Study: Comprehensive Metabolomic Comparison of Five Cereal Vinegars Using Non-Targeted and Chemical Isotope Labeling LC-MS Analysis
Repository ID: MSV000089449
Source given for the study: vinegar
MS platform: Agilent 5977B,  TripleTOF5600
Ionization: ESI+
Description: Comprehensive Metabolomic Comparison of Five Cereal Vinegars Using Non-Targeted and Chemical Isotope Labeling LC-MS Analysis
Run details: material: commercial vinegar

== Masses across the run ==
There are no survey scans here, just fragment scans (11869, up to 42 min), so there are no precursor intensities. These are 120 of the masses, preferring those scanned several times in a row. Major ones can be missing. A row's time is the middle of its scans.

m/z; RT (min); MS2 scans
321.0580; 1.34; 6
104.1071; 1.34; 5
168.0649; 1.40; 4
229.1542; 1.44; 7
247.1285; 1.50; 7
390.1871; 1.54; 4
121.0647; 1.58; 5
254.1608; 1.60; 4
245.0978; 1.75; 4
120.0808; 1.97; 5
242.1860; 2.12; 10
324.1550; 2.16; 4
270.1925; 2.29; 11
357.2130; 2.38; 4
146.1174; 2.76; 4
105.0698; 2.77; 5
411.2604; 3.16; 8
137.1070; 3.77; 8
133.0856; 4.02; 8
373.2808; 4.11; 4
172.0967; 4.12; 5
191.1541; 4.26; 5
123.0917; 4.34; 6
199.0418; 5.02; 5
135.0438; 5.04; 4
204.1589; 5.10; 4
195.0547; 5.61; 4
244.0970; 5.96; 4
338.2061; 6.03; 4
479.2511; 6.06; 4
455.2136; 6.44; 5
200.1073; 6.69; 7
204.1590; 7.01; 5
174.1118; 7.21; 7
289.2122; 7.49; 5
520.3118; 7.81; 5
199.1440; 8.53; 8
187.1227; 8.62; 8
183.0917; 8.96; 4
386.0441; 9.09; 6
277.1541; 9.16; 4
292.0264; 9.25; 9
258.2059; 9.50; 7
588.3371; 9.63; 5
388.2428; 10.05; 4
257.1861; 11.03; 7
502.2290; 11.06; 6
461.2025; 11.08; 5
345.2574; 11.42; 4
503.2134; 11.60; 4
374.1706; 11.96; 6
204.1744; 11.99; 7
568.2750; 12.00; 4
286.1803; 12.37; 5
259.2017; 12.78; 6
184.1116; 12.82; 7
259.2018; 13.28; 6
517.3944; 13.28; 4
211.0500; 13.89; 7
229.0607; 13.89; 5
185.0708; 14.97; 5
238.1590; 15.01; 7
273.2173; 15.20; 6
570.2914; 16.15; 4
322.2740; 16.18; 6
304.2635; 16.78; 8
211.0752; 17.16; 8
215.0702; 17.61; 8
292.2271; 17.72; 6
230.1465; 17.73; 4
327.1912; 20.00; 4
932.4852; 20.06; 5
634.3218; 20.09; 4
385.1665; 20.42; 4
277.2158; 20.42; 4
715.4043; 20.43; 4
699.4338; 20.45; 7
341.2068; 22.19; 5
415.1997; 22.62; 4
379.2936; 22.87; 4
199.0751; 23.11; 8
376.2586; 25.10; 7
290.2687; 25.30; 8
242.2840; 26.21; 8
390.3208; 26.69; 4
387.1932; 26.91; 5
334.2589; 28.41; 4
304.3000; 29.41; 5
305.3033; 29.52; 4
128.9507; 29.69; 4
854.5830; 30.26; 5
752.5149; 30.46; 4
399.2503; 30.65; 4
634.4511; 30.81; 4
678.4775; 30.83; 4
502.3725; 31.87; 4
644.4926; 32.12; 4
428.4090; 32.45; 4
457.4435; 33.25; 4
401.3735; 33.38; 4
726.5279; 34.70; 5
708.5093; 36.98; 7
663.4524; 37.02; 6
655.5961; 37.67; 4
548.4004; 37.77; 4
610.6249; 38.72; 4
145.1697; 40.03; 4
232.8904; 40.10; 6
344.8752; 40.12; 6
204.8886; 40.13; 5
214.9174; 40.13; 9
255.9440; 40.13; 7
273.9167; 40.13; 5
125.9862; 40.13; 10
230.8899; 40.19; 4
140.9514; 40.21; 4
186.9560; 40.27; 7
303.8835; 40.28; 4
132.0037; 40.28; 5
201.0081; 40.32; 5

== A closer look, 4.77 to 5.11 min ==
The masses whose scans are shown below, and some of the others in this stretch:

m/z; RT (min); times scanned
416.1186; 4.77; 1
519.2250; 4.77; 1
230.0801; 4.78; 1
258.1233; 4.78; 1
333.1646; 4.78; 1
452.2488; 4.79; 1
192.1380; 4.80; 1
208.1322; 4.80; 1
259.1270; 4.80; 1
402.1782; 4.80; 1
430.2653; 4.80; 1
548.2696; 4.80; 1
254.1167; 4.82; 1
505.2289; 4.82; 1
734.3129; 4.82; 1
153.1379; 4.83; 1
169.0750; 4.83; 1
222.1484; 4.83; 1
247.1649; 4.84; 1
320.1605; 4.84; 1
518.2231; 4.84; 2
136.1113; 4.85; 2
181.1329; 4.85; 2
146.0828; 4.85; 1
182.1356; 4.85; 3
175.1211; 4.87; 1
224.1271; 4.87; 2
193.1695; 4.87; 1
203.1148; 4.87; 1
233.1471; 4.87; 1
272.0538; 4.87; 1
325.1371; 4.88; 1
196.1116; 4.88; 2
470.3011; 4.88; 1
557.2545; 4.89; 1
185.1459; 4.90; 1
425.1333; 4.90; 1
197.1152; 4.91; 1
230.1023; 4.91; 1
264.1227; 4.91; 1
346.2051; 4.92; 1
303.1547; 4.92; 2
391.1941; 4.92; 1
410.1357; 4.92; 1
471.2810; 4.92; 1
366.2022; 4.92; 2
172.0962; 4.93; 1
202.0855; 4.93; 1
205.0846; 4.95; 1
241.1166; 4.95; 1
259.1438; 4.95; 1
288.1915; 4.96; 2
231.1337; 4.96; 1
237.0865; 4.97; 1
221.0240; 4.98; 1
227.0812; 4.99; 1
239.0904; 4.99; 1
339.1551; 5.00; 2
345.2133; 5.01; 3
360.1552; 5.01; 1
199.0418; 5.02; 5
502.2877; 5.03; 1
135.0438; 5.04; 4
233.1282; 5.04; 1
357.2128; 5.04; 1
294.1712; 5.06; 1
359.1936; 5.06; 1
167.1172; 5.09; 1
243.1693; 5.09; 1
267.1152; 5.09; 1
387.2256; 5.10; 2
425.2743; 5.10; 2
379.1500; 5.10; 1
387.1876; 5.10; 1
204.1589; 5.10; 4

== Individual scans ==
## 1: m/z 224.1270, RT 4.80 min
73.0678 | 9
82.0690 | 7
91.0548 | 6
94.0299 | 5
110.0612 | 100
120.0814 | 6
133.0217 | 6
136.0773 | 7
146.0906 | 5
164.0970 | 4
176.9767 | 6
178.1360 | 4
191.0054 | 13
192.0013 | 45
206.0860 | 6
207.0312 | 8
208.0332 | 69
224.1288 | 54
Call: Best ion formula, uncertain: C12H18NO3+. This scan alone may not settle the call.

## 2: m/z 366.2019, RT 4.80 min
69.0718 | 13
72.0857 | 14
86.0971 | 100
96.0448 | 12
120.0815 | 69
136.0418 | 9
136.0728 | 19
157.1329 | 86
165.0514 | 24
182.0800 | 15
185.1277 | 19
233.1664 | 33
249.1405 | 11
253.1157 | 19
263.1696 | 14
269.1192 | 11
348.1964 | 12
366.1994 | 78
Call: Likely formula C18H27N3O5 ([M+H]+, ion C18H28N3O5+). (p = 0.93).
Structure candidates for C18H27N3O5 [M+H]+, most likely first:
0.17 Ile-Ala-Tyr, CCC(C)C(N)C(=O)NC(C)C(=O)NC(Cc1ccc(O)cc1)C(=O)O
0.10 Ala-Ile-Tyr, CCC(C)C(NC(=O)C(C)N)C(=O)NC(Cc1ccc(O)cc1)C(=O)O
0.06 Leu-Ala-Tyr, CC(C)CC(N)C(=O)NC(C)C(=O)NC(Cc1ccc(O)cc1)C(=O)O
0.67 other

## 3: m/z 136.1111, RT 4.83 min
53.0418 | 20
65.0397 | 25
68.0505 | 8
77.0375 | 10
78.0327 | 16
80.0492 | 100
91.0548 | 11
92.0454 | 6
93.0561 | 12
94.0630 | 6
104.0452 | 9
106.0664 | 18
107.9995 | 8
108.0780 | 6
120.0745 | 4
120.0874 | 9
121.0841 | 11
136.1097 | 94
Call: Candidate ion formulas, none certain: C9H14N+, score 0.56. If right, neutral C9H13N, [M+H]+. Mass differences fit C4H8 to 80.0492, C3H9N to 77.0375. Small ions: 91.0548 C7H7+, 80.0492 C5H6N+.

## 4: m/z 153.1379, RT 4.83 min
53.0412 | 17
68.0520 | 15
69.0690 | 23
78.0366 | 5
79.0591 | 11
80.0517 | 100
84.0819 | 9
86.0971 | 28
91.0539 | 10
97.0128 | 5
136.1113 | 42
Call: Best ion formula, uncertain: C9H17N2+. The call may need more than this one scan. Much of the strong signal is not assigned to this ion.

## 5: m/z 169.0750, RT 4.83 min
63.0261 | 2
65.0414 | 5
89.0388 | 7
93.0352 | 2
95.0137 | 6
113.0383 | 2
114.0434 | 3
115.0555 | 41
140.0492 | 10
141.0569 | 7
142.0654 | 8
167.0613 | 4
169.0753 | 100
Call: [M+H]+ of C11H8N2; probably 5-Carboline, c1ccc2c(c1)[nH]c1ccncc12 or a near isomer. (p = 0.72)

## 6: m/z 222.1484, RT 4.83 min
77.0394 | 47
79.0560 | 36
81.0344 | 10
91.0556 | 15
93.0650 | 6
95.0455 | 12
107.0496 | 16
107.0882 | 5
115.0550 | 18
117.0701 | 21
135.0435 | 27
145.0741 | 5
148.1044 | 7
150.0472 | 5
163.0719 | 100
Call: Best ion formula, uncertain: C13H20NO2+. The call may need more than this one scan.

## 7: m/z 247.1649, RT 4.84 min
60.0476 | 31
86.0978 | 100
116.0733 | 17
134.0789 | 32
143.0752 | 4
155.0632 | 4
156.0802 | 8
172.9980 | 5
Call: Best ion formula, uncertain: C11H23N2O4+. This scan alone may not settle the call. (p = 0.71)

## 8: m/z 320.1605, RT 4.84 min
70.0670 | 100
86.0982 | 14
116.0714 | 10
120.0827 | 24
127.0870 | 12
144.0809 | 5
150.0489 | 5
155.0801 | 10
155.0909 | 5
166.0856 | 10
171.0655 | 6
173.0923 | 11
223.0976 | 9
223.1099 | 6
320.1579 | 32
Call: Small ions: 144.0809 C10H10N+, 116.0714 C5H10NO2+.

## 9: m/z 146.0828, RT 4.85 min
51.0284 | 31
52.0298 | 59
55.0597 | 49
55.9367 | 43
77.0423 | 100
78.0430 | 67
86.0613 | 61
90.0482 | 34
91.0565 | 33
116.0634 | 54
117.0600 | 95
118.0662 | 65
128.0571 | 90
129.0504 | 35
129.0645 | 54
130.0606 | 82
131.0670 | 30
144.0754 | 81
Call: Mass differences fit C2H4O2 to 86.0613. Small ions: 86.0613 C4H8NO+.

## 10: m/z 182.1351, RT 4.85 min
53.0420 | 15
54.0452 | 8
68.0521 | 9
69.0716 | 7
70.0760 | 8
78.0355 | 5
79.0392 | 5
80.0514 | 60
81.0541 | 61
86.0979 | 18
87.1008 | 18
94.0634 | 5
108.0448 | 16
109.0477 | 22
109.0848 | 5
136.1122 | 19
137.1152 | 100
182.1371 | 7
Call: Mass differences fit CH3NO to 137.1152.

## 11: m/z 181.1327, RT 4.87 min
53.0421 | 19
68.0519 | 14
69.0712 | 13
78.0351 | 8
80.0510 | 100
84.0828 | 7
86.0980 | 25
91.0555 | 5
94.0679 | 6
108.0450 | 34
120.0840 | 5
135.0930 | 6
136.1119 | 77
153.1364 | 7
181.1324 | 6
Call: Mass differences fit CH3NO to 136.1119. Small ions: 136.1119 C9H14N+, 69.0712 C5H9+.

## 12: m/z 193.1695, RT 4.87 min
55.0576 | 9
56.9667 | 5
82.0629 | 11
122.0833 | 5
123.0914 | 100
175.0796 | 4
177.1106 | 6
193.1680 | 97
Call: Candidate ion formulas, none certain: C12H21N2+, score 0.63. If right, neutral C12H20N2, [M+H]+. Small ions: 123.0914 C7H11N2+.

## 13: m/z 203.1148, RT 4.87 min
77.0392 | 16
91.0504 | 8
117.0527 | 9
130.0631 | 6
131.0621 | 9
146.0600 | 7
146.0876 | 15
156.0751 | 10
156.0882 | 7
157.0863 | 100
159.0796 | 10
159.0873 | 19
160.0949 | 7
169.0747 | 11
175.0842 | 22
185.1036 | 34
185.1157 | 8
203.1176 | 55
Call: Mass differences fit H2O to 185.1036, C2H4 to 175.0842. Small ions: 77.0392 C6H5+.

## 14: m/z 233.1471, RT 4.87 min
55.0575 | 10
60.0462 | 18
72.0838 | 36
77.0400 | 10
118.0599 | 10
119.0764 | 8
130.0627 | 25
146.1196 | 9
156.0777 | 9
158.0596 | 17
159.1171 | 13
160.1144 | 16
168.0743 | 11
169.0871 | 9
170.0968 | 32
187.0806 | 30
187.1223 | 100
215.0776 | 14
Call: Ion formula C10H21N2O4+; adduct and structure open. This scan alone may not settle the call. Much of the strong signal is not assigned to this ion.

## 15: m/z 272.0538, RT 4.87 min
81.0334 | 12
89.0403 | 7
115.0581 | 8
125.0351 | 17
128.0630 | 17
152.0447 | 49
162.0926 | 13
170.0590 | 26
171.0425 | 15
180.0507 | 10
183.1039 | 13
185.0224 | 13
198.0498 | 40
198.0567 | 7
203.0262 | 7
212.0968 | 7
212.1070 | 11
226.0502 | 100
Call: Best ion formula, uncertain: C14H10NO5+. (p = 0.68)

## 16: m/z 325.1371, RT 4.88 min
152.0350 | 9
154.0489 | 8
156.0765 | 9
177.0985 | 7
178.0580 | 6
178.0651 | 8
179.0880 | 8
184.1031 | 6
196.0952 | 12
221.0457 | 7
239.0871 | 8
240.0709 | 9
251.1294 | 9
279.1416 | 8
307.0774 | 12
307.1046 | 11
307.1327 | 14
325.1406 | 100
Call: Mass differences fit C5H7NO3 to 196.0952.

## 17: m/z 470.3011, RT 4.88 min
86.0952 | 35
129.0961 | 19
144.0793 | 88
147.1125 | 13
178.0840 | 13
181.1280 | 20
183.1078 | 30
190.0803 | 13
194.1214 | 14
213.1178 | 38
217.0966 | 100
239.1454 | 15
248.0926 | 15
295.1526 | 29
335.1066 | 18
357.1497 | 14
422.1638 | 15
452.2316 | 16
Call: Small ions: 147.1125 C6H15N2O2+, 86.0952 C5H12N+. Commonly read as 86.0952 (leucine or isoleucine immonium), though other structures fit.

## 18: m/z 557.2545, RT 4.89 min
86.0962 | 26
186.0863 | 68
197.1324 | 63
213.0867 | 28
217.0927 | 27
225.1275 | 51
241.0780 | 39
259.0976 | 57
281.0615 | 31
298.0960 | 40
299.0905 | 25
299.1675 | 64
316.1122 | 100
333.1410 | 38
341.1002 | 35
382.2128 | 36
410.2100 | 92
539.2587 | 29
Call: Small ions: 86.0962 C5H12N+. Commonly read as 86.0962 (leucine or isoleucine immonium), though other structures fit.

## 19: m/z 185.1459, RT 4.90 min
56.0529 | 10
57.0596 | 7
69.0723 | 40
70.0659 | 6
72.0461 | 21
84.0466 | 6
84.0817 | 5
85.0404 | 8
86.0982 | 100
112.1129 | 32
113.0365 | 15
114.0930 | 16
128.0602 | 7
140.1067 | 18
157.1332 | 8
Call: No confident match or formula.

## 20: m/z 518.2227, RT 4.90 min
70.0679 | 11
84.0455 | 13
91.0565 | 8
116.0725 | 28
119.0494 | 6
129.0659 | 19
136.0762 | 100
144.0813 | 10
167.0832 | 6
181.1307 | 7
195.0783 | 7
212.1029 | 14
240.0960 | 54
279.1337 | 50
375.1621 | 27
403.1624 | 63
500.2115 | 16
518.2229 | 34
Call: Likely formula C24H31N5O8 ([M+H]+, ion C24H32N5O8+). (p = 0.97). Class: Polypeptides.
Structure candidates for C24H31N5O8 [M+H]+, most likely first:
0.14 NC(=O)CCC(NC(=O)C1CCC(=O)N1)C(=O)NC(Cc1ccc(O)cc1)C(=O)N1CCCC1C(=O)O (in silico)
0.86 other

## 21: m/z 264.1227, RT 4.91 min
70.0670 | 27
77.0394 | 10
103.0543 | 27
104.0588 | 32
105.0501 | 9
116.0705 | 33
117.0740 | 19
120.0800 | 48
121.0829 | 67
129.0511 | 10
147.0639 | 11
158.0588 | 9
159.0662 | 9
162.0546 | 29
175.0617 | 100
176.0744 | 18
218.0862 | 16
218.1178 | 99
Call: Mass differences fit CH2O2 to 218.1178. Small ions: 116.0705 C5H10NO2+, 103.0543 C8H7+, 77.0394 C6H5+.

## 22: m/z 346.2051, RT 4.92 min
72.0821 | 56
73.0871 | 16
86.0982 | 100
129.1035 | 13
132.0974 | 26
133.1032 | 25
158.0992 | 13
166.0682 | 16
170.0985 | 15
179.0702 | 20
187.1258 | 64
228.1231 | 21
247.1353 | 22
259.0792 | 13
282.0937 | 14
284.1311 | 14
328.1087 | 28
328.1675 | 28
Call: Small ions: 129.1035 C6H13N2O+, 72.0821 C4H10N+.

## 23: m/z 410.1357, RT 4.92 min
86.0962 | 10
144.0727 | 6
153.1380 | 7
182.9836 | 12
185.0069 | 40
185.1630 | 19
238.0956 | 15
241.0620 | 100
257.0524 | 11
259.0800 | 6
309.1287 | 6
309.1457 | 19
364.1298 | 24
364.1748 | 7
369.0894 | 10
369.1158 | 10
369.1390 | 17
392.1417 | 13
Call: Mass differences fit CH2O2 to 364.1298. Small ions: 86.0962 C5H12N+.

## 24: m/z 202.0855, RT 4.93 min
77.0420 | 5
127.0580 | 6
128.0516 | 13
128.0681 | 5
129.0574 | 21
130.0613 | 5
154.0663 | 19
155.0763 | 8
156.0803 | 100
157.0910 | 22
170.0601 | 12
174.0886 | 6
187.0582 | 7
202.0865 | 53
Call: Likely formula C12H11NO2 ([M+H]+, ion C12H12NO2+). (p = 0.95)

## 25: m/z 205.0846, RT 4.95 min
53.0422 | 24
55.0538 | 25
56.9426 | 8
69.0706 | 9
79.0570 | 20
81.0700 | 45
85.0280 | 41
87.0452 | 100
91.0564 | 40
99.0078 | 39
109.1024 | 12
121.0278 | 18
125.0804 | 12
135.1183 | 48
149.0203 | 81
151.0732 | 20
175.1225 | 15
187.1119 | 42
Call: Small ions: 109.1024 C8H13+, 99.0078 C4H3O3+, 87.0452 C4H7O2+, 81.0700 C6H9+, 55.0538 C4H7+.

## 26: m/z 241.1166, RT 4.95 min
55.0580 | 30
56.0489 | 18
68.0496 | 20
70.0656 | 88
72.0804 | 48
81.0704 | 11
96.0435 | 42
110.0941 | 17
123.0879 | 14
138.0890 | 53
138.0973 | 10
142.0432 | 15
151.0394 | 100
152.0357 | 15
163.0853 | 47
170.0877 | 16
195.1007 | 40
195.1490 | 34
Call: Small ions: 81.0704 C6H9+, 72.0804 C4H10N+, 70.0656 C4H8N+, 68.0496 C4H6N+, 56.0489 C3H6N+. Commonly read as 70.0656 (proline immonium), though other structures fit.

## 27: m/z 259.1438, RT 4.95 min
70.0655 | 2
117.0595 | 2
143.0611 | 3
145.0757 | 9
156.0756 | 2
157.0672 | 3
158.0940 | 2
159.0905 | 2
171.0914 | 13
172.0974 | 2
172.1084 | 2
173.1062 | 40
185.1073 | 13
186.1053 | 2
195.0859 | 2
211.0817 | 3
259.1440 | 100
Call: Ion formula C15H19N2O2+; adduct and structure open. (p = 0.94)

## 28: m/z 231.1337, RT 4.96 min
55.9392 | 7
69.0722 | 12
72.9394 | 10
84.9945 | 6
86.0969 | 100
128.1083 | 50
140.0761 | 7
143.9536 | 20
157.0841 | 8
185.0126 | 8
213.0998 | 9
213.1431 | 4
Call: Ion formula C10H19N2O4+; adduct and structure open. May be an in-source fragment. (p = 0.95)

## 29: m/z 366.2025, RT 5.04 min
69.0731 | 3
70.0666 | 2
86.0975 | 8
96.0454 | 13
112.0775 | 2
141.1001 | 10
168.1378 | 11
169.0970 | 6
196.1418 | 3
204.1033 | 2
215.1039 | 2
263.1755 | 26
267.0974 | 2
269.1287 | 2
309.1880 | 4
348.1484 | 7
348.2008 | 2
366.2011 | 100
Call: Best ion formula, uncertain: C18H28N3O5+. The call may need more than this one scan. (p = 0.69)

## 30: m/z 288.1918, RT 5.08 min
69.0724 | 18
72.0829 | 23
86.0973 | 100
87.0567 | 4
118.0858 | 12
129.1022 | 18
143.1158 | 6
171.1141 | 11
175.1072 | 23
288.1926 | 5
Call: [M+H]+ of C13H25N3O4; a weak lead is Ile-Gly-Val, CCC(C)C(N)C(=O)NCC(=O)NC(C(=O)O)C(C)C or something close to it. (p = 0.52). Class: Polypeptides.
Structure candidates for C13H25N3O4 [M+H]+, most likely first:
0.45 Ile-Gly-Val, CCC(C)C(N)C(=O)NCC(=O)NC(C(=O)O)C(C)C
0.06 Leu-Gly-Val, CC(C)CC(N)C(=O)NCC(=O)NC(C(=O)O)C(C)C
0.49 other

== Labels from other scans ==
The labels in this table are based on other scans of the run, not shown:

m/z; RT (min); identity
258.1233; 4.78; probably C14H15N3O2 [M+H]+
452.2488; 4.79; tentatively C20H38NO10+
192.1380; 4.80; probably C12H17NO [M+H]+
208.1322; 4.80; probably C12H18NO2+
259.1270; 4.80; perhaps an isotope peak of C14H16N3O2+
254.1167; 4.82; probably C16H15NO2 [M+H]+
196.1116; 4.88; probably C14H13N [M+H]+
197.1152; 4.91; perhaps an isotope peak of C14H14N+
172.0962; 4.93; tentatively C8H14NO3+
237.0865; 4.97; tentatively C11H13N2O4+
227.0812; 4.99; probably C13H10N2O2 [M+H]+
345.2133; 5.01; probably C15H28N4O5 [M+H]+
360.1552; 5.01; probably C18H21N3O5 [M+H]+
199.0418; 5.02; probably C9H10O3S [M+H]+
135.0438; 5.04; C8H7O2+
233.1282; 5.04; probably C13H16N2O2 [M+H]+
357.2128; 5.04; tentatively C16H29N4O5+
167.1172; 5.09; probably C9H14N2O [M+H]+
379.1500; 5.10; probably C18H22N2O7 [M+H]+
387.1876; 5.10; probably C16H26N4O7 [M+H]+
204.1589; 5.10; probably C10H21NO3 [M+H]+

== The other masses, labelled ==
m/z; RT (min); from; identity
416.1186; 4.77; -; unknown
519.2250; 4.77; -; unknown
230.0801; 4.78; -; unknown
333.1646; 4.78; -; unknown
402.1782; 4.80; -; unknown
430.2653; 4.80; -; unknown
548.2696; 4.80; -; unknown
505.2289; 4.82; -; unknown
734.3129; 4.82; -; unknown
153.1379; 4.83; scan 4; tentatively C9H17N2+ (the spectrum may be mixed)
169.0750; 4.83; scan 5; likely 5-Carboline or an isomer, C11H8N2 [M+H]+
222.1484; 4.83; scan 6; tentatively C13H20NO2+
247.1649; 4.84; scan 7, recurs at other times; tentatively C11H23N2O4+ (perhaps background, or a peak's tail)
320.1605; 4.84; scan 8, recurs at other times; unknown (perhaps background, or a peak's tail)
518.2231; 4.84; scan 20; probably C24H31N5O8 [M+H]+
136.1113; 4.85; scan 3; unknown
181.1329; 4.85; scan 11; unknown
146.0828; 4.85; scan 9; unknown
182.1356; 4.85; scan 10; unknown
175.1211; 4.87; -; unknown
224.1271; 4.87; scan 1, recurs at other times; tentatively C12H18NO3+ (perhaps background, or a peak's tail)
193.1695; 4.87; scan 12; unknown
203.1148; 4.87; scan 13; unknown
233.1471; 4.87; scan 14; probably C10H21N2O4+ (the spectrum may be mixed)
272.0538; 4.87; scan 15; tentatively C14H10NO5+
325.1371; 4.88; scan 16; unknown
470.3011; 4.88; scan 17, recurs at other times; unknown (perhaps background, or a peak's tail)
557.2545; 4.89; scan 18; unknown
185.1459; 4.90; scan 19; unknown
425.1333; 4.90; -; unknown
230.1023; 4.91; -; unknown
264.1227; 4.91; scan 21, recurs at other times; unknown (perhaps background, or a peak's tail)
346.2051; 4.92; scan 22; unknown
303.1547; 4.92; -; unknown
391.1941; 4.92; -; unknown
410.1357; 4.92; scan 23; unknown
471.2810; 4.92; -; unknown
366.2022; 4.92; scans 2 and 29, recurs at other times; probably C18H27N3O5 [M+H]+ (perhaps background, or a peak's tail)
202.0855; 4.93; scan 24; probably C12H11NO2 [M+H]+
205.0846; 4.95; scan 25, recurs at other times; unknown (perhaps background, or a peak's tail)
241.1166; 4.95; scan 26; unknown
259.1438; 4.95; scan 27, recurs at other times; C15H19N2O2+ (perhaps background, or a peak's tail)
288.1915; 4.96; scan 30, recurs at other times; tentatively Ile-Gly-Val or an isomer, C13H25N3O4 [M+H]+ (perhaps background, or a peak's tail)
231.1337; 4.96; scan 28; probably C10H19N2O4+
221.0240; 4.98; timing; probably [M+Na]+ of the molecule that gives 199.0418 (C9H10O3S)
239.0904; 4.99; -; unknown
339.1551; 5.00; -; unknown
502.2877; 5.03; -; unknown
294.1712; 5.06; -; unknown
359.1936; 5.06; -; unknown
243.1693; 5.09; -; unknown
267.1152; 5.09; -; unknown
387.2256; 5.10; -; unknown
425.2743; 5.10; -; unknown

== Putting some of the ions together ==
- At 5.02 min, 2 masses probably come from one molecule, C9H10O3S: 199.0418 [M+H]+ and 221.0240 [M+Na]+.